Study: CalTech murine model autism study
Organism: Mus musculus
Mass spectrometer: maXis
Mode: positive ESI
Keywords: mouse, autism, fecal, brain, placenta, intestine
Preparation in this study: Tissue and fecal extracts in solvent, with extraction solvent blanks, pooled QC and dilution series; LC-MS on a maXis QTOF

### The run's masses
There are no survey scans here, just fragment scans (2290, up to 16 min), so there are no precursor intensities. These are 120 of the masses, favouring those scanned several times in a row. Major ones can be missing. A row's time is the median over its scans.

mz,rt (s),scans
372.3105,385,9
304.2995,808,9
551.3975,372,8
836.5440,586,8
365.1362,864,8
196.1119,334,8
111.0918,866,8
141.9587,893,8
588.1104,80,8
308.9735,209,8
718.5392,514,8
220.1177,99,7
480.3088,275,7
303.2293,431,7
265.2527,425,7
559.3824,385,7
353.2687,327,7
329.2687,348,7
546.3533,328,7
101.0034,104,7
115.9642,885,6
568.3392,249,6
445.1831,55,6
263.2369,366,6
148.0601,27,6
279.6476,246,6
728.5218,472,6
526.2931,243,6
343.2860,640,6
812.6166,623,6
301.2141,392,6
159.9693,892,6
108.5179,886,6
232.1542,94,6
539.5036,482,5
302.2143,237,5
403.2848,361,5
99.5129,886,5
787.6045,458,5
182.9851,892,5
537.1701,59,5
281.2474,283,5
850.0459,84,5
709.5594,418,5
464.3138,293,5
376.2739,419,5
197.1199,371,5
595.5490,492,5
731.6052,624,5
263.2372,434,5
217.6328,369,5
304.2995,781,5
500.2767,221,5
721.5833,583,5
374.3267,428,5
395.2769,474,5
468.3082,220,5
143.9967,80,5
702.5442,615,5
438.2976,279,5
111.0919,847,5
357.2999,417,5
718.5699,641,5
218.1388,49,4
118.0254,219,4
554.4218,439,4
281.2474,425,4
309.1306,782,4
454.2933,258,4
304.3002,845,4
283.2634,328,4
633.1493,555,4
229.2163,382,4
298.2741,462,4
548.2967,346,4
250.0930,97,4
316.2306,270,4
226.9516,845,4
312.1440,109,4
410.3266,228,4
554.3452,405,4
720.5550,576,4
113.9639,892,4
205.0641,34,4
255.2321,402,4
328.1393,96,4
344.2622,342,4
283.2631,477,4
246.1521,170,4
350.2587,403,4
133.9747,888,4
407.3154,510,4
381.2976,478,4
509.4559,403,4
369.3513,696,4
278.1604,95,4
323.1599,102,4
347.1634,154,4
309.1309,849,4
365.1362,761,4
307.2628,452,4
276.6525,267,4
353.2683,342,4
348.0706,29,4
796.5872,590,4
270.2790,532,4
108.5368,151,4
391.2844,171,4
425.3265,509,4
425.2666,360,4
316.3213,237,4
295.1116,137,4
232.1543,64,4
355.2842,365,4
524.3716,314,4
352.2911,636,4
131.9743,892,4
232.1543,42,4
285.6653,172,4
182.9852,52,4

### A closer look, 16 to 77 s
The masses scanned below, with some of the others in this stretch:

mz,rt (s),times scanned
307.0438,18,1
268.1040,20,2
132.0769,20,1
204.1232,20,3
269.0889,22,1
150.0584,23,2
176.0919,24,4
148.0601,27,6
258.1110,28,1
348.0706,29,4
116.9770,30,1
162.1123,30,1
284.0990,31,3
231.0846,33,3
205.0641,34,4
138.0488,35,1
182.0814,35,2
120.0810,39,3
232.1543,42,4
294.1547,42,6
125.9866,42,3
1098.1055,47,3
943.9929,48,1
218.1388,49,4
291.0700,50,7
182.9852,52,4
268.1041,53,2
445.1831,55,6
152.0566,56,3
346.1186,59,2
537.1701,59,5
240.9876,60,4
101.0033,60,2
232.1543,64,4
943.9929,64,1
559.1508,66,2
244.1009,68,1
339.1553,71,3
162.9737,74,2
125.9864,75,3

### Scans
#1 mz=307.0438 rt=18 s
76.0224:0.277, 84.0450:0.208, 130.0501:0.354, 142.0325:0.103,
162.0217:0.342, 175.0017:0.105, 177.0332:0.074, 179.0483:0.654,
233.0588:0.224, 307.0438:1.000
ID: The ion is C10H12KN4O5+. This ion alone may not settle the call.

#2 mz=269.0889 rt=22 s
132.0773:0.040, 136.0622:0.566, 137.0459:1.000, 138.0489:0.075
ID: C10H12N4O5, seen as [M+H]+; assigned to Inosine, O=c1nc[nH]c2c1ncn2C1OC(CO)C(O)C1O. Confidence 0.91. Class: Purine nucleosides.
Assigned peaks: 132.0773: C4H10N3O2+; 137.0459: C5H5N4O+ (piece *n1cnc2c(=O)nc[nH]c21)
Candidates for C10H12N4O5 [M+H]+, with the chance of each: 91% Inosine, O=c1nc[nH]c2c1ncn2C1OC(CO)C(O)C1O; 9% none of these

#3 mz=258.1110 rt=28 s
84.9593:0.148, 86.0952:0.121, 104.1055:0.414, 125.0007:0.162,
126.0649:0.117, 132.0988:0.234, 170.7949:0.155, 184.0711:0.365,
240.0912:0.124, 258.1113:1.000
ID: Ion formula probably C8H21NO6P+.

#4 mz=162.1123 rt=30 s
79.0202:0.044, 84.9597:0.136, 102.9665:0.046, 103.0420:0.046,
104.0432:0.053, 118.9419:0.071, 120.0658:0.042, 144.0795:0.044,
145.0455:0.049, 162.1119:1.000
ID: Ion formula probably C7H16NO3+. A better scan would help confirm this.

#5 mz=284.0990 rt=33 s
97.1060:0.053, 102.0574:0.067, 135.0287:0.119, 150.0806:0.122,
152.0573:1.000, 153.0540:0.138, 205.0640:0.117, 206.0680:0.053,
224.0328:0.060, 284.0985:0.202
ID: Ion C10H14N5O5+, likely [M+H]+ of C10H13N5O5; structure open. Confidence 0.76.
Assigned peaks: 135.0287: C4H7O5+; 152.0573: C5H6N5O+; 284.0985: precursor
Candidates for C10H13N5O5 [M+H]+, with the chance of each: 15% Crotonoside, Nc1nc(O)nc2c1ncn2C1OC(CO)C(O)C1O; 85% none of these

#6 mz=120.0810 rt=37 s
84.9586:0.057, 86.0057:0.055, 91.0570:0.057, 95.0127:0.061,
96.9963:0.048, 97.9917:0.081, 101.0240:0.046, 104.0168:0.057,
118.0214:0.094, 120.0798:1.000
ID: The ion is C8H10N+. A better scan would help confirm this.

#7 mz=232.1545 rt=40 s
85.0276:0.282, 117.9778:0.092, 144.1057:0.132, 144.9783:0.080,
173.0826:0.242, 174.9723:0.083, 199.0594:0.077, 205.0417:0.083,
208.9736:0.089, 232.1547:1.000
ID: Ion formula probably C11H22NO4+.

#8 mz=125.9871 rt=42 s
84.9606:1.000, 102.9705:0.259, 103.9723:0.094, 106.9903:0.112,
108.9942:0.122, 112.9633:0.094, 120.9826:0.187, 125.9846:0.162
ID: Likely inorganic or metal-containing ion. Confidence 0.80.

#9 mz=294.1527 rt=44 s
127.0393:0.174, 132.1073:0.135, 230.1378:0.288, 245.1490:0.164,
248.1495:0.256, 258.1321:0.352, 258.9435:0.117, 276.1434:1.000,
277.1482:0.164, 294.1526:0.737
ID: Neutral losses: H2O to 276.1434, 2 H2O to 258.1321, CH2O2 + H2O to 230.1378.

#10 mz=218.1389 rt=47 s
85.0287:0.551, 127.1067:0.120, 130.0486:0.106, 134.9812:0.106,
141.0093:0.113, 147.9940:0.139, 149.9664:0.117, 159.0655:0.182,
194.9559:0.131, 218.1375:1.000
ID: Neutral losses: C3H9N to 159.0655. Low-mass fragments fit 159.0655 C7H11O4+, 85.0287 C4H5O2+.

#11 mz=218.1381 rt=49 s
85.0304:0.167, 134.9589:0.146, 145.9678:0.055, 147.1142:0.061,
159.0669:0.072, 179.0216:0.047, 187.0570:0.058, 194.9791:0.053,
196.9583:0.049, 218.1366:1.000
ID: Not annotated.

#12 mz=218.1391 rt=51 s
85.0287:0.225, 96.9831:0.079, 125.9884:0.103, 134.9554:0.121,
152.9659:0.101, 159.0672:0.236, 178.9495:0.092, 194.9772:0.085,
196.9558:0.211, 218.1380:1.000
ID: The ion is C10H20NO4+. A better scan would help confirm this.

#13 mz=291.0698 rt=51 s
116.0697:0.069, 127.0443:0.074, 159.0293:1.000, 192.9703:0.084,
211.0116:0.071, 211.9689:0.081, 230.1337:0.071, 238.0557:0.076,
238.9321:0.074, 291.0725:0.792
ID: Low-mass fragments fit 159.0293 C6H7O5+.

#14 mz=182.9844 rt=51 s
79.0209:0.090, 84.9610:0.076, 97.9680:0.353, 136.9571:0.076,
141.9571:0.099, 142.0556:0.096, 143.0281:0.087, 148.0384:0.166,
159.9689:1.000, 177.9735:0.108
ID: Likely inorganic or metal-containing ion. Confidence 0.80.

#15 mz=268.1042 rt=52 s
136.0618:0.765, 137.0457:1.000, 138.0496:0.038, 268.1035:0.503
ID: [M+H]+ of C10H13N5O4, probably Adenosine, Nc1ncnc2c1ncn2C1OC(CO)C(O)C1O. Confidence 0.80. Class: Purine nucleosides.
Assigned peaks: 136.0618: C5H6N5+ protonated adenine; 137.0457: C5H5N4O+; 268.1035: precursor
Candidates for C10H13N5O4 [M+H]+, with the chance of each: 80% Adenosine, Nc1ncnc2c1ncn2C1OC(CO)C(O)C1O; 20% none of these

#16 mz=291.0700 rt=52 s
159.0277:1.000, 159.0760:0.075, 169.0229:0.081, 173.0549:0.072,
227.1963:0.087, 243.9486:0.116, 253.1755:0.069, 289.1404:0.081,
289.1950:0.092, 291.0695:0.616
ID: Ion formula probably C10H12N4NaO5+. Confidence 0.66.
Assigned peaks: 159.0277: C5H4N4NaO+; 159.0760: C6H11N2O3+; 169.0229: C4H6N2NaO4+; 291.0695: precursor
Candidates for C10H12N4O5 [M+Na]+, with the chance of each: 36% Inosine, O=c1nc[nH]c2c1ncn2C1OC(CO)C(O)C1O; 64% none of these

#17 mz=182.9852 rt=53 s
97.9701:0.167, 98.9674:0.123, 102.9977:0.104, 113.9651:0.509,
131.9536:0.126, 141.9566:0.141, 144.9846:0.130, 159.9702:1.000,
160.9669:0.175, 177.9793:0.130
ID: Likely inorganic or metal-containing ion. Confidence 0.65.

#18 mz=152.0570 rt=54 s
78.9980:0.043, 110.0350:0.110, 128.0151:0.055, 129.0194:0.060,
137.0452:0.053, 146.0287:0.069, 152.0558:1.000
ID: Ion formula probably C5H6N5O+. A better scan would help confirm this.

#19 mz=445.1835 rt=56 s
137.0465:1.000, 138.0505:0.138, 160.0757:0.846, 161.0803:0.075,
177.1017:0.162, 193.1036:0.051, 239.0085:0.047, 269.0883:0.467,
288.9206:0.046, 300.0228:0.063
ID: No annotation.

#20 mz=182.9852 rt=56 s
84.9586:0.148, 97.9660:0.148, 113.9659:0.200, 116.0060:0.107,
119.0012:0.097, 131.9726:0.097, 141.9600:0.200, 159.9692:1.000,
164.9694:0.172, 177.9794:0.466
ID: Likely inorganic or metal-containing ion. Confidence 0.65.

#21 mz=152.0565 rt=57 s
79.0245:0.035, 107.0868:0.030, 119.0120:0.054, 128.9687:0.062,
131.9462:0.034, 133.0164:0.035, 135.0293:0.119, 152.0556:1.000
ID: The ion is C5H6N5O+. A better scan would help confirm this.

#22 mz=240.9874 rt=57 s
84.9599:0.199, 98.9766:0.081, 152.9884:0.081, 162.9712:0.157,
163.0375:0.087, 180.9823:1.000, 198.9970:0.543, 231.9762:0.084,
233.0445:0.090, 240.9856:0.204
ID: Likely inorganic or metal-containing ion. Confidence 0.80.

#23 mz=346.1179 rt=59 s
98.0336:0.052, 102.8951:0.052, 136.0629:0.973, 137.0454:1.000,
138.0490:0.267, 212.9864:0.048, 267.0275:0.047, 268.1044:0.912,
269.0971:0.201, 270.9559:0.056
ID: No annotation.

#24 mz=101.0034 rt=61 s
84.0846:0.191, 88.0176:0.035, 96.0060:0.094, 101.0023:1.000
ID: Ion formula probably C2H6NaOS+. May be an in-source fragment.

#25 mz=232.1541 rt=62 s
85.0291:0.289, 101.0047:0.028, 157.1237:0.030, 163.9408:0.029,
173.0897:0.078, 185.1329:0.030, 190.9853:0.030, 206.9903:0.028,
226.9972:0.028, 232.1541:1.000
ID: Ion formula probably C11H22NO4+. Confidence 0.90.
Assigned peaks: 85.0291: C4H5O2+; 232.1541: precursor

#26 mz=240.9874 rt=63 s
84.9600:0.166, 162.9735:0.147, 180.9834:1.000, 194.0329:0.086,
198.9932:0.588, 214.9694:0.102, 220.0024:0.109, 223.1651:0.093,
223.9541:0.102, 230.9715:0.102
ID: Likely inorganic or metal-containing ion. Confidence 0.80.

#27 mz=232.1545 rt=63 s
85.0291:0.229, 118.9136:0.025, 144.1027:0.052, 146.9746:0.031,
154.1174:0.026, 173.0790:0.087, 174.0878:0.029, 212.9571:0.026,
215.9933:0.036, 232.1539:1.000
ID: The ion is C11H22NO4+.

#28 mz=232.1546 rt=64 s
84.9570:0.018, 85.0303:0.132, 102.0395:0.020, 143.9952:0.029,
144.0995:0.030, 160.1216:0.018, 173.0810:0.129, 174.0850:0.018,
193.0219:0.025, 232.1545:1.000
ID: The ion is C11H22NO4+.

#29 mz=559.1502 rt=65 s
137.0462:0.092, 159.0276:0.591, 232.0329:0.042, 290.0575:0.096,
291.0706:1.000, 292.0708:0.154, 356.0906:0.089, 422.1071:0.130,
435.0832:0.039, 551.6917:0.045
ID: The ion is C20H24N8NaO10+. A better scan would help confirm this. Confidence 0.92.
Assigned peaks: 137.0462: C5H5N4O+; 159.0276: C5H4N4NaO+; 232.0329: C8H7N3NaO4+

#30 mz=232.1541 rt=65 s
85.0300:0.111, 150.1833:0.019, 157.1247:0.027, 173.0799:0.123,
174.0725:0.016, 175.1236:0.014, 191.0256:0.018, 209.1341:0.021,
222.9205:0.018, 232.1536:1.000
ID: The ion is C11H22NO4+. A better scan would help confirm this.

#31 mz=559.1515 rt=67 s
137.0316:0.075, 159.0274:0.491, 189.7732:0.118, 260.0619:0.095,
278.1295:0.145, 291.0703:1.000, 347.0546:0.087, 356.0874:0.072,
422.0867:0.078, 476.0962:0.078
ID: The ion is C20H24N8NaO10+. A better scan would help confirm this. Confidence 0.92.
Assigned peaks: 278.1295: C17H16N3O+; 356.0874: C17H14N3O6+; 422.0867: C18H12N7O6+

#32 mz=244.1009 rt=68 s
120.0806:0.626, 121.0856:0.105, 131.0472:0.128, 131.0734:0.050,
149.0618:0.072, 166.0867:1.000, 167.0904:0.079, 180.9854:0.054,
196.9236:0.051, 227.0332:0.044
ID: Low-mass fragments fit 166.0867 C9H12NO2+, 120.0806 C8H10N+. Tentative formulas, best first: C11H18NO3S+, score 0.19.

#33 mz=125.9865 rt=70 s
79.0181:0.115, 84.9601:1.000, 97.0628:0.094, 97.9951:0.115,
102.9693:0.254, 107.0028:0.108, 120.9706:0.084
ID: Reads as calcium adduct ion (CaC3H4NO2+). A better scan would help confirm this. Confidence 0.88.

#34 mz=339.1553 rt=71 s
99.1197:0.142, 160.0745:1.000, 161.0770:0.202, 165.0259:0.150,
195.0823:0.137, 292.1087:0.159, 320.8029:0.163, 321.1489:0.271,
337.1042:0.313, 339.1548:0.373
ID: Not annotated.

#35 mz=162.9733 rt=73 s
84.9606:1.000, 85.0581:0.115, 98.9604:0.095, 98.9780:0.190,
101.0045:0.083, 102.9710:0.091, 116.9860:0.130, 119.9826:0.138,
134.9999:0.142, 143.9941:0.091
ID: Likely inorganic or metal-containing ion. Confidence 0.65.

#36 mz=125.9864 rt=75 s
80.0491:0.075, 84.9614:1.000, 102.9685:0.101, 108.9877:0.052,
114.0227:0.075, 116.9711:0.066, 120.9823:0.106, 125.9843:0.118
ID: Reads as calcium adduct ion (CaC3H4NO2+). Confidence 0.65.

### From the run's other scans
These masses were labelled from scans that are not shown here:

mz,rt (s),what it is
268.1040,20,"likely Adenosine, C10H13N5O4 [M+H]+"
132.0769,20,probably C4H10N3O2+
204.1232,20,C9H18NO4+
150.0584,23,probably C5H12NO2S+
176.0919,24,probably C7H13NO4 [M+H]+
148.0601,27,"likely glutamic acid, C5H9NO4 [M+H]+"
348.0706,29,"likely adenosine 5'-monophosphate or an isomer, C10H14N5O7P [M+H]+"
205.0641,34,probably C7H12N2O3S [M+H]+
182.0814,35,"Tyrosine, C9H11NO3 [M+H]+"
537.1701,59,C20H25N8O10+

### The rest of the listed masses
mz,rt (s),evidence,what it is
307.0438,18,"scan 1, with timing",probably [M+K]+ of the molecule that gives 269.0889 (Inosine)
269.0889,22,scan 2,"Inosine, C10H12N4O5 [M+H]+"
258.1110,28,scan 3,tentatively C8H21NO6P+
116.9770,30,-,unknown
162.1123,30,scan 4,tentatively C7H16NO3+
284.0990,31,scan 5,probably C10H13N5O5 [M+H]+
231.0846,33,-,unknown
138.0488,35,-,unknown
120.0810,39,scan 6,probably C8H10N+
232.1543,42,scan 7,tentatively C11H22NO4+
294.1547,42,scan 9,unknown
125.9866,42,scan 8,probably an inorganic or metal-containing ion
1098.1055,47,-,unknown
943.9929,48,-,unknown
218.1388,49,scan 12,probably C10H20NO4+
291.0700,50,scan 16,tentatively C10H12N4NaO5+
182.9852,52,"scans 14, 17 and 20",probably an inorganic or metal-containing ion
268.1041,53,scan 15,"likely Adenosine, C10H13N5O4 [M+H]+"
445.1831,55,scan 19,unknown
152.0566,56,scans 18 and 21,tentatively C5H6N5O+
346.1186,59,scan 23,unknown
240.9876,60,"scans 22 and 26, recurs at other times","probably an inorganic or metal-containing ion (perhaps background, or a peak's tail)"
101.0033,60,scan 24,tentatively C2H6NaOS+
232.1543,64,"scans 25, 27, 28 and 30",tentatively C11H22NO4+
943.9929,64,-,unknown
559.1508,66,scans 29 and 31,probably C20H24N8NaO10+
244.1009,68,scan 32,unknown
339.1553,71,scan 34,unknown
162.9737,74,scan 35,probably an inorganic or metal-containing ion
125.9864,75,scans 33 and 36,probably a calcium adduct ion

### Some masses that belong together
- At 22 s, 2 masses probably come from one molecule, Inosine (C10H12N4O5): 269.0889 [M+H]+ and 307.0438 [M+K]+.